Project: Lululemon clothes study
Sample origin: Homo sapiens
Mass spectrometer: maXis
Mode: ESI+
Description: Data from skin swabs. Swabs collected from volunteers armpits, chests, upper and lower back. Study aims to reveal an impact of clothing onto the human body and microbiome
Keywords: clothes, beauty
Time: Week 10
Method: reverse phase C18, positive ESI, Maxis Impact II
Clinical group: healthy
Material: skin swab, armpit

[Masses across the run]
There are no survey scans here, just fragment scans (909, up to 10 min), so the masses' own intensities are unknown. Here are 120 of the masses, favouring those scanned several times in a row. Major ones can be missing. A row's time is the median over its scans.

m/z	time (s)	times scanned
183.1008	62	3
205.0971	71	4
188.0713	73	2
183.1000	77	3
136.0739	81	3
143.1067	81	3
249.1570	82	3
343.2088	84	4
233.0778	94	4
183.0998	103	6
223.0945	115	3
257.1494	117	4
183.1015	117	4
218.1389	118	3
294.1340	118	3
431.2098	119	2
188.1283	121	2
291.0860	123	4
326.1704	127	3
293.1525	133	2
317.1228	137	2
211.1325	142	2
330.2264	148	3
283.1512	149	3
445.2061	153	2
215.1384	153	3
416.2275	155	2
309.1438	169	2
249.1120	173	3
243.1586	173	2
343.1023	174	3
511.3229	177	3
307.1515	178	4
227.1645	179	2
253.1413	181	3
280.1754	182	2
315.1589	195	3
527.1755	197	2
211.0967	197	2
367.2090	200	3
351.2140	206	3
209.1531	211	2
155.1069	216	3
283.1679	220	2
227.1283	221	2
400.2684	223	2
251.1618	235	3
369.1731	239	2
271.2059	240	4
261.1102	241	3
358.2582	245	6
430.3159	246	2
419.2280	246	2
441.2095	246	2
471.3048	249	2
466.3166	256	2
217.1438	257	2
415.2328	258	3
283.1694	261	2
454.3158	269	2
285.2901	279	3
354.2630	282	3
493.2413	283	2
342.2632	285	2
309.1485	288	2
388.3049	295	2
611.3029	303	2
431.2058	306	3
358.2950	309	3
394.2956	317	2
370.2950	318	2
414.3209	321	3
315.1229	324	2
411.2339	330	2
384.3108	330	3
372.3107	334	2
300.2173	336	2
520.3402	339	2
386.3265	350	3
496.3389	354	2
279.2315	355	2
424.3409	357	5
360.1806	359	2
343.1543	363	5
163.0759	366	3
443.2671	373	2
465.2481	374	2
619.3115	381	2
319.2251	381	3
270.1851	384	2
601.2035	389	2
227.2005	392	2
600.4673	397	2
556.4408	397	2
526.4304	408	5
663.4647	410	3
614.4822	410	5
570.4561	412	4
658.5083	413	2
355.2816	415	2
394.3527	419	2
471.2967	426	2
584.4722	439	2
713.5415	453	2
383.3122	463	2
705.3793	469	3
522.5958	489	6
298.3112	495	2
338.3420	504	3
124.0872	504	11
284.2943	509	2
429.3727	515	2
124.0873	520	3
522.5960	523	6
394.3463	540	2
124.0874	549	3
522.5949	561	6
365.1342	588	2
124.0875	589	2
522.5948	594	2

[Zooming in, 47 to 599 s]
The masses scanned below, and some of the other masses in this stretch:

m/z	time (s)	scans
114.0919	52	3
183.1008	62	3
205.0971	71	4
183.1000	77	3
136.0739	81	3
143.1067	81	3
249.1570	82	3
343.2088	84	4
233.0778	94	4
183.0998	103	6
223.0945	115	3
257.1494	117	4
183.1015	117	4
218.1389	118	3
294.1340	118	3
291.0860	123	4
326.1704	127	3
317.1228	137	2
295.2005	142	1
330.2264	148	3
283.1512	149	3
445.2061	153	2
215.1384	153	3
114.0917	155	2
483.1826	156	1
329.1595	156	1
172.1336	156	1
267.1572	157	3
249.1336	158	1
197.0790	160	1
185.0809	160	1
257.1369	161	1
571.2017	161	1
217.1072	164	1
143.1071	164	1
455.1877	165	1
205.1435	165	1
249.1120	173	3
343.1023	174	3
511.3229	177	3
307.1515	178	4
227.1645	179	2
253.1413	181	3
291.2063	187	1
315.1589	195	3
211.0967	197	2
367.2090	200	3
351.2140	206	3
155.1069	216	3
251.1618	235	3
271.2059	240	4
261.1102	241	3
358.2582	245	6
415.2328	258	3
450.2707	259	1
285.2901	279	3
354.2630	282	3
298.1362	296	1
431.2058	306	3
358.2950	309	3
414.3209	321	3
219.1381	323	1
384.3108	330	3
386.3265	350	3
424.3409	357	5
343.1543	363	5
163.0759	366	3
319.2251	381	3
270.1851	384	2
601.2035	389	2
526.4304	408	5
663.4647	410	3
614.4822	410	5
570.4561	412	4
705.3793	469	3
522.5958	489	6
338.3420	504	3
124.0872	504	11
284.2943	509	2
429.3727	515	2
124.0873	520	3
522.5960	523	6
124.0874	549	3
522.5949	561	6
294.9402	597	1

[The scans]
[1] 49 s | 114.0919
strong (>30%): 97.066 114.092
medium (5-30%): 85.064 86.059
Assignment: C6H12NO+; most likely C6H11NO as [M+H]+. No structure assigned.
Possible structures for C6H11NO [M+H]+ (probability):
1-[(2S)-2-amino-1-methylcyclopropyl]ethanone, CC(=O)C1(C)CC1N 10%
not listed 90%
Assigned peaks:
114.092 C6H12NO+ (precursor)
97.066 C6H9O+
86.059 C4H8NO+
85.064 C5H9O+

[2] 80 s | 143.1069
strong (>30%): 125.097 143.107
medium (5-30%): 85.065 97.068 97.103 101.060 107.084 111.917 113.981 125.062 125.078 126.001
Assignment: C8H15O2+; most likely C8H14O2 as [M+H]+. No structure assigned.
Assigned peaks:
143.107 C8H15O2+ (precursor)
125.097 C8H13O+
107.084 C8H11+
101.060 C5H9O2+
85.065 C5H9O+

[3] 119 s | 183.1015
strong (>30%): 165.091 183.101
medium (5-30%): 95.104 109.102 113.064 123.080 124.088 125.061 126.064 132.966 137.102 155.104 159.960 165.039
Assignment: C10H15O3+; most likely C10H14O3 as [M+H]+. No structure assigned.
Assigned peaks:
183.101 C10H15O3+ (precursor)
165.091 C10H13O2+
125.061 C7H9O2+
123.080 C8H11O+
109.102 C8H13+

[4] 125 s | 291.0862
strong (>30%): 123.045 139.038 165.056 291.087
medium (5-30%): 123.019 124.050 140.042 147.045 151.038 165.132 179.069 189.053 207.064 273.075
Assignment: [M+H]+ of C15H14O6. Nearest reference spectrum epicatechin, Oc1cc(O)c2c(c1)OC(c1ccc(O)c(O)c1)C(O)C2; the fit is partial, so an isomer is as likely. Could also be 3`,4,4`,5,7-Pentahydroxyflavan (Oc1cc(O)c2c(c1)OC(c1ccc(O)c(O)c1)CC2O). Compound class: Phenylpropanoids and polyketides / Flavonoids.
Assigned peaks:
291.087 C15H15O6+ (precursor)
273.075 C15H13O5+
207.064 C11H11O4+
189.053 C11H9O3+
179.069 C10H11O3+
165.056 C9H9O3+
151.038 C8H7O3+
147.045 C9H7O2+
139.038 C7H7O3+
123.045 C7H7O2+

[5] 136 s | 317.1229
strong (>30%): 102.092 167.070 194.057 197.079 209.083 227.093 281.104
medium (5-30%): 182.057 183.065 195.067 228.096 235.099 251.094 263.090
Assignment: The ion is C14H21O8+. Possibly formed in the source.
Assigned peaks:
281.104 C14H17O6+
263.090 C14H15O5+
251.094 C13H15O5+
235.099 C13H15O4+
227.093 C11H15O5+
209.083 C11H13O4+
197.079 C10H13O4+
195.067 C10H11O4+
183.065 C9H11O4+
167.070 C9H11O3+

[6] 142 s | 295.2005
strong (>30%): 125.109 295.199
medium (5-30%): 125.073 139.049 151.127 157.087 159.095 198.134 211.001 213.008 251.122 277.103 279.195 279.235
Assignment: By mass alone: 125.109 C7H13N2+. Candidate ion formulas, none certain: C16H27N2O3+ 0.11. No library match.

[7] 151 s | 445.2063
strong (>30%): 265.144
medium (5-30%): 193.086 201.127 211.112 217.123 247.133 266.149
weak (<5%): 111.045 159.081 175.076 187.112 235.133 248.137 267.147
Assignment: Level 3: C21H32O10 | [M+H]+ | CC(C=CC1(O)C2(C)COC1(C)CC(OC1OC(CO)C(O)C(O)C1O)C2)=CC(=O)O or isomer. (Lipids and lipid-like molecules > Prenol lipids).
Assigned peaks:
265.144 C15H21O4+
247.133 C15H19O3+
217.123 C14H17O2+
211.112 C15H15O+
201.127 C14H17O+
193.086 C11H13O3+
187.112 C13H15O+
175.076 C11H11O2+
159.081 C11H11O+
111.045 C6H7O2+

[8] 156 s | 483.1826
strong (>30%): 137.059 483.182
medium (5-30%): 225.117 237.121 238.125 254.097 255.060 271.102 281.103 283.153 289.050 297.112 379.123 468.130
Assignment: Tentatively CC(CCc1ccc(O)cc1)OC1OC(COC2OCC(O)(CO)C2O)C(O)C(O)C1O or a related isomer (C21H32O11, [M+Na]+). Another ion of the same compound would help confirm this.
Assigned peaks:
483.182 C21H32NaO11+ (precursor)
297.112 C18H17O4+
289.050 C9H14NaO9+
271.102 C9H19O9+

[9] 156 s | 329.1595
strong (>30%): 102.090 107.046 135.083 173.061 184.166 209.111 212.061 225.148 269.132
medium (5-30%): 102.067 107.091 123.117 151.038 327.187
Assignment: Ion formula probably C16H25O7+. This scan alone may not settle the call. Some main peaks are unassigned, so the spectrum may be mixed.

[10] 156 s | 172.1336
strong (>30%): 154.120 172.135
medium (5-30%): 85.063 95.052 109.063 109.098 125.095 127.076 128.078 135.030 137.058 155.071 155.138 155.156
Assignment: Ion formula probably C9H18NO2+. Possibly formed in the source.

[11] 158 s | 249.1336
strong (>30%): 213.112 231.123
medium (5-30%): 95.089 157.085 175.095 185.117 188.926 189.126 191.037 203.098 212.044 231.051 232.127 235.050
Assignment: Ion formula probably C11H21O6+. Some main peaks are unassigned, so the spectrum may be mixed.

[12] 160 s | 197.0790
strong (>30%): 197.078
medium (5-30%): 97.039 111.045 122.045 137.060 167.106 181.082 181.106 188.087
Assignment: Ion formula probably C8H14NaO4+. This scan alone may not settle the call.

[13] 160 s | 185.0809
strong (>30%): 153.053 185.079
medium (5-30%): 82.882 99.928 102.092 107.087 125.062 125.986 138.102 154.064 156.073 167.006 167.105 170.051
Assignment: The ion is C9H13O4+. This scan alone may not settle the call.

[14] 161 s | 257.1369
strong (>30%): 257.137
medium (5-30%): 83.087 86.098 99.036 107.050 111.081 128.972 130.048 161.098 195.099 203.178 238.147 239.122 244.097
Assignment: Mass differences fit C6H10O4 to 111.081. By mass alone: 86.098 C5H12N+, 83.087 C6H11+. Often a marker: 86.098 (leucine or isoleucine immonium); isomers are possible. Formula: undetermined. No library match.

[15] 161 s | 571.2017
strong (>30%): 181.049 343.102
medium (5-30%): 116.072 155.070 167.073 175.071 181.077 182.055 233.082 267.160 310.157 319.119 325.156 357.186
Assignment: By mass alone: 116.072 C5H10NO2+. Formula: undetermined. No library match.

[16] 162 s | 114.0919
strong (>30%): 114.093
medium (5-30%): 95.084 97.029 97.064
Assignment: Ion formula probably C6H12NO+. This scan alone may not settle the call.

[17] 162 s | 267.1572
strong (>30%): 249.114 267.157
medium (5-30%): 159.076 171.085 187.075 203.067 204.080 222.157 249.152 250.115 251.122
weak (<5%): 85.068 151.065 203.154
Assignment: Ion formula probably C15H23O4+. This scan alone may not settle the call.

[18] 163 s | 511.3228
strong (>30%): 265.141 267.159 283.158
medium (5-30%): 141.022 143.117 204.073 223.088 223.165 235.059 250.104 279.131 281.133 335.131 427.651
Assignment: The ion is C26H48NaO8+. This scan alone may not settle the call. Some main peaks are unassigned, so the spectrum may be mixed.

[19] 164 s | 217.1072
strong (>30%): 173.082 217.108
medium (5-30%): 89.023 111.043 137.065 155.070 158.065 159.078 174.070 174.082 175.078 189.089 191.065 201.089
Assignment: The ion is C10H17O5+. This scan alone may not settle the call.

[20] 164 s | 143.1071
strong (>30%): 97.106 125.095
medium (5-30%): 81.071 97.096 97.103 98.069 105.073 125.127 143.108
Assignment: C8H15O2+; most likely C8H14O2 as [M+H]+. No structure assigned.

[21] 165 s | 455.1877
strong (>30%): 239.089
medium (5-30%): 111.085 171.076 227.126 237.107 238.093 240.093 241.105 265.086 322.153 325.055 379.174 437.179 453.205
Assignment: [2M+Na]+ of C10H16O5; best candidate, uncertain: Lactone G (AA-DEG), O=C1CCCCC(=O)OCCOCCO1. Another ion of the same compound would help confirm this.
Assigned peaks:
437.179 C20H30NaO9+
325.055 C12H14NaO9+
237.107 C11H18NaO4+

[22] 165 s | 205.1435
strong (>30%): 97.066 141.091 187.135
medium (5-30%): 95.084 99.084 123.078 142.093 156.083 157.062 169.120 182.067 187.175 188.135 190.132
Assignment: C10H21O4+; most likely C10H20O4 as [M+H]+. No structure assigned. This scan alone may not settle the call.
Assigned peaks:
187.135 C10H19O3+
141.091 C8H13O2+
97.066 C6H9O+
95.084 C7H11+

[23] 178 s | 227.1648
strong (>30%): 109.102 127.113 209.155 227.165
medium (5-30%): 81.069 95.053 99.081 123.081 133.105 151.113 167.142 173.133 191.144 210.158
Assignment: The ion is C13H23O3+.
Assigned peaks:
227.165 C13H23O3+ (precursor)
209.155 C13H21O2+
191.144 C13H19O+
173.133 C13H17+
167.142 C11H19O+
151.113 C10H15O+
127.113 C8H15O+
123.081 C8H11O+
109.102 C8H13+
99.081 C6H11O+
81.069 C6H9+

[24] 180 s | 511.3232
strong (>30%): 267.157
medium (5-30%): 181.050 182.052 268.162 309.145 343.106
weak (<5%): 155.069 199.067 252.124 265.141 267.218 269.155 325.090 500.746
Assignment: The ion is C26H48NaO8+.
Assigned peaks:
181.050 C9H9O4+

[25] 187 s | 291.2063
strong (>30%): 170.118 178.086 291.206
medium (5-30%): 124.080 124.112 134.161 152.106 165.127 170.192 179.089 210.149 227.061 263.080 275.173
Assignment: Ion formula probably C17H27N2O2+.
Possible structures for C17H26N2O2 [M+H]+ (probability):
CN(CCC1CNCCC1CC(=O)O)Cc1ccccc1 10%
not listed 90%
Assigned peaks:
291.206 C17H27N2O2+ (precursor)
275.173 C16H23N2O2+
210.149 C12H20NO2+
178.086 C10H12NO2+
170.192 C11H24N+
170.118 C9H16NO2+
165.127 C11H17O+
152.106 C9H14NO+
124.112 C8H14N+

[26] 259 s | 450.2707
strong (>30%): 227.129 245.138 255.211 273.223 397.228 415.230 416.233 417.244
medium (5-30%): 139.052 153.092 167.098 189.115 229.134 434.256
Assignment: Ion formula probably C21H40NO9+. This scan alone may not settle the call.
Assigned peaks:
415.230 C21H35O8+
273.223 C19H29O+
255.211 C19H27+
245.138 C12H21O5+
227.129 C12H19O4+
153.092 C9H13O2+

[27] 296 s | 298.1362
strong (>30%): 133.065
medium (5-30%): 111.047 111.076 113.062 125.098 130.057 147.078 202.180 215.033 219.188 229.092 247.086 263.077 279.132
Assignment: By mass alone: 125.098 C8H13O+. Formula: undetermined. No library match.

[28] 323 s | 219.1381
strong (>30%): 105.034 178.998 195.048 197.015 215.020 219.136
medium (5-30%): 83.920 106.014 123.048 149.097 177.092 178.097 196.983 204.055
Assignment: Ion formula probably C14H19O2+. Another ion of the same compound would help confirm this. Some main peaks are unassigned, so the spectrum may be mixed.

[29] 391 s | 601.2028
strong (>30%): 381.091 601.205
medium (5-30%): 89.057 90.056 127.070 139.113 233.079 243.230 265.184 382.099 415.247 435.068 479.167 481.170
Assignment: By mass alone: 90.056 C3H8NO2+. Formula: undetermined. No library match.

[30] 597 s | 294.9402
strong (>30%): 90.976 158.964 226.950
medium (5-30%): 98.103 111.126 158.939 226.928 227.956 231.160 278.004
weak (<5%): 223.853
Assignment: Reads as salt cluster ion.

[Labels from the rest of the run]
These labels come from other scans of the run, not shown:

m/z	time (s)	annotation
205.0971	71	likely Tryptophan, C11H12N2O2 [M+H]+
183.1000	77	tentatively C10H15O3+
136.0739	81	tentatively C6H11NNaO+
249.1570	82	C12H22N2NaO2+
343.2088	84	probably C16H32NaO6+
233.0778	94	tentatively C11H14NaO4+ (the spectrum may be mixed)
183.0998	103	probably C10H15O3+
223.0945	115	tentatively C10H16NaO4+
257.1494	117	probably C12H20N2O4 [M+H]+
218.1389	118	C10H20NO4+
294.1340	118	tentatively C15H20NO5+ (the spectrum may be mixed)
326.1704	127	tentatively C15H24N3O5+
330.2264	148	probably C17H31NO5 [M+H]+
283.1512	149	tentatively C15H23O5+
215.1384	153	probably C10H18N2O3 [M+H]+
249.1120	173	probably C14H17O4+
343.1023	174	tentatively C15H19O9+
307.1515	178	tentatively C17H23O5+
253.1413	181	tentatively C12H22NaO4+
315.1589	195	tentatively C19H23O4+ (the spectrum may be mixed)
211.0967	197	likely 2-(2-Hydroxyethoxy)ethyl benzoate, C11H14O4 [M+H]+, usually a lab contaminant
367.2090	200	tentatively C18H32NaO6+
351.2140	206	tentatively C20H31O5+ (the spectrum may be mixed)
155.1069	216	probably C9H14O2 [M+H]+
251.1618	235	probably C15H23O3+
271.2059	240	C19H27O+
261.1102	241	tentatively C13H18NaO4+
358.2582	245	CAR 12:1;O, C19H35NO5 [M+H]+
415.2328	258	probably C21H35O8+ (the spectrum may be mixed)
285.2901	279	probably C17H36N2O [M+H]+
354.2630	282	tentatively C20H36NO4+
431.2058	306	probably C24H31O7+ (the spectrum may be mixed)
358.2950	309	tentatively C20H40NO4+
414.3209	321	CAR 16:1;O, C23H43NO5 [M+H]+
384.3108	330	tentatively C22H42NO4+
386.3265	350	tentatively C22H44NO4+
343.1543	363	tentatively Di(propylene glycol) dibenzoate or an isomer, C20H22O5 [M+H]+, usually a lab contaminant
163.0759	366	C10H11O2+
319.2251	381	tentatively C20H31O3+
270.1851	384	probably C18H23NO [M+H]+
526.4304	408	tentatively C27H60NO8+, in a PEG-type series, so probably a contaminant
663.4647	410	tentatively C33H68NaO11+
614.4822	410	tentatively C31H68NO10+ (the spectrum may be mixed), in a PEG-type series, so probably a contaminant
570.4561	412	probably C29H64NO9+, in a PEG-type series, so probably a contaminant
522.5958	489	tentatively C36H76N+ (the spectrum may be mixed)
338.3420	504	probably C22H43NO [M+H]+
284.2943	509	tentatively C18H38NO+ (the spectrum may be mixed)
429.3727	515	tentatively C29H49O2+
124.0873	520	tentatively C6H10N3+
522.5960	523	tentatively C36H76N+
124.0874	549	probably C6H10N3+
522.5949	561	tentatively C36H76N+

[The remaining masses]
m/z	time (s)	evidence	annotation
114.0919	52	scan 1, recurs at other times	probably C6H11NO [M+H]+ (perhaps background, or a peak's tail)
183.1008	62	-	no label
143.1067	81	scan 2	probably C8H14O2 [M+H]+
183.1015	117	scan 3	probably C10H14O3 [M+H]+
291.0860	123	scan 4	tentatively epicatechin or an isomer, C15H14O6 [M+H]+
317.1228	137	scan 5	C14H21O8+
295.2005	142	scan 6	no label
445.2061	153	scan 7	tentatively CC(C=CC1(O)C2(C)COC1(C)CC(OC1OC(CO)C(O)C(O)C1O)C2)=CC(=O)O or an isomer, C21H32O10 [M+H]+
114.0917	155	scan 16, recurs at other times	tentatively C6H12NO+ (perhaps background, or a peak's tail)
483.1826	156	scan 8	tentatively CC(CCc1ccc(O)cc1)OC1OC(COC2OCC(O)(CO)C2O)C(O)C(O)C1O or an isomer, C21H32O11 [M+Na]+
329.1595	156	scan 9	tentatively C16H25O7+ (the spectrum may be mixed)
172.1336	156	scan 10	tentatively C9H18NO2+
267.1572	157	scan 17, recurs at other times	tentatively C15H23O4+ (perhaps background, or a peak's tail)
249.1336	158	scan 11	tentatively C11H21O6+ (the spectrum may be mixed)
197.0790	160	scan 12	tentatively C8H14NaO4+
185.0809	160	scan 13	probably C9H13O4+
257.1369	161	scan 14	no label
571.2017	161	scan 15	no label
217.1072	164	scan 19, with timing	probably [M+H]+ of the molecule that gives 455.1877 (tentatively Lactone G (AA-DEG)), usually a lab contaminant
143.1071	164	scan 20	probably C8H14O2 [M+H]+
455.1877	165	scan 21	tentatively Lactone G (AA-DEG), C10H16O5 [2M+Na]+, usually a lab contaminant
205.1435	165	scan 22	probably C10H20O4 [M+H]+
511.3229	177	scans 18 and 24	probably C26H48NaO8+ (the spectrum may be mixed)
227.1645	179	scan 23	C13H23O3+
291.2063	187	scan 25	tentatively C17H27N2O2+
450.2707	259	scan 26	tentatively C21H40NO9+
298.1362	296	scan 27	no label
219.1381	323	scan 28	tentatively C14H19O2+ (the spectrum may be mixed)
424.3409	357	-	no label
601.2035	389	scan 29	no label
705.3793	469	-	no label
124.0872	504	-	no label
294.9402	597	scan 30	probably a salt cluster ion

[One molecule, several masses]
- At 165 s, 2 masses probably come from one molecule, tentatively Lactone G (AA-DEG) (C10H16O5), usually a lab contaminant: 455.1877 [2M+Na]+ and 217.1072 [M+H]+.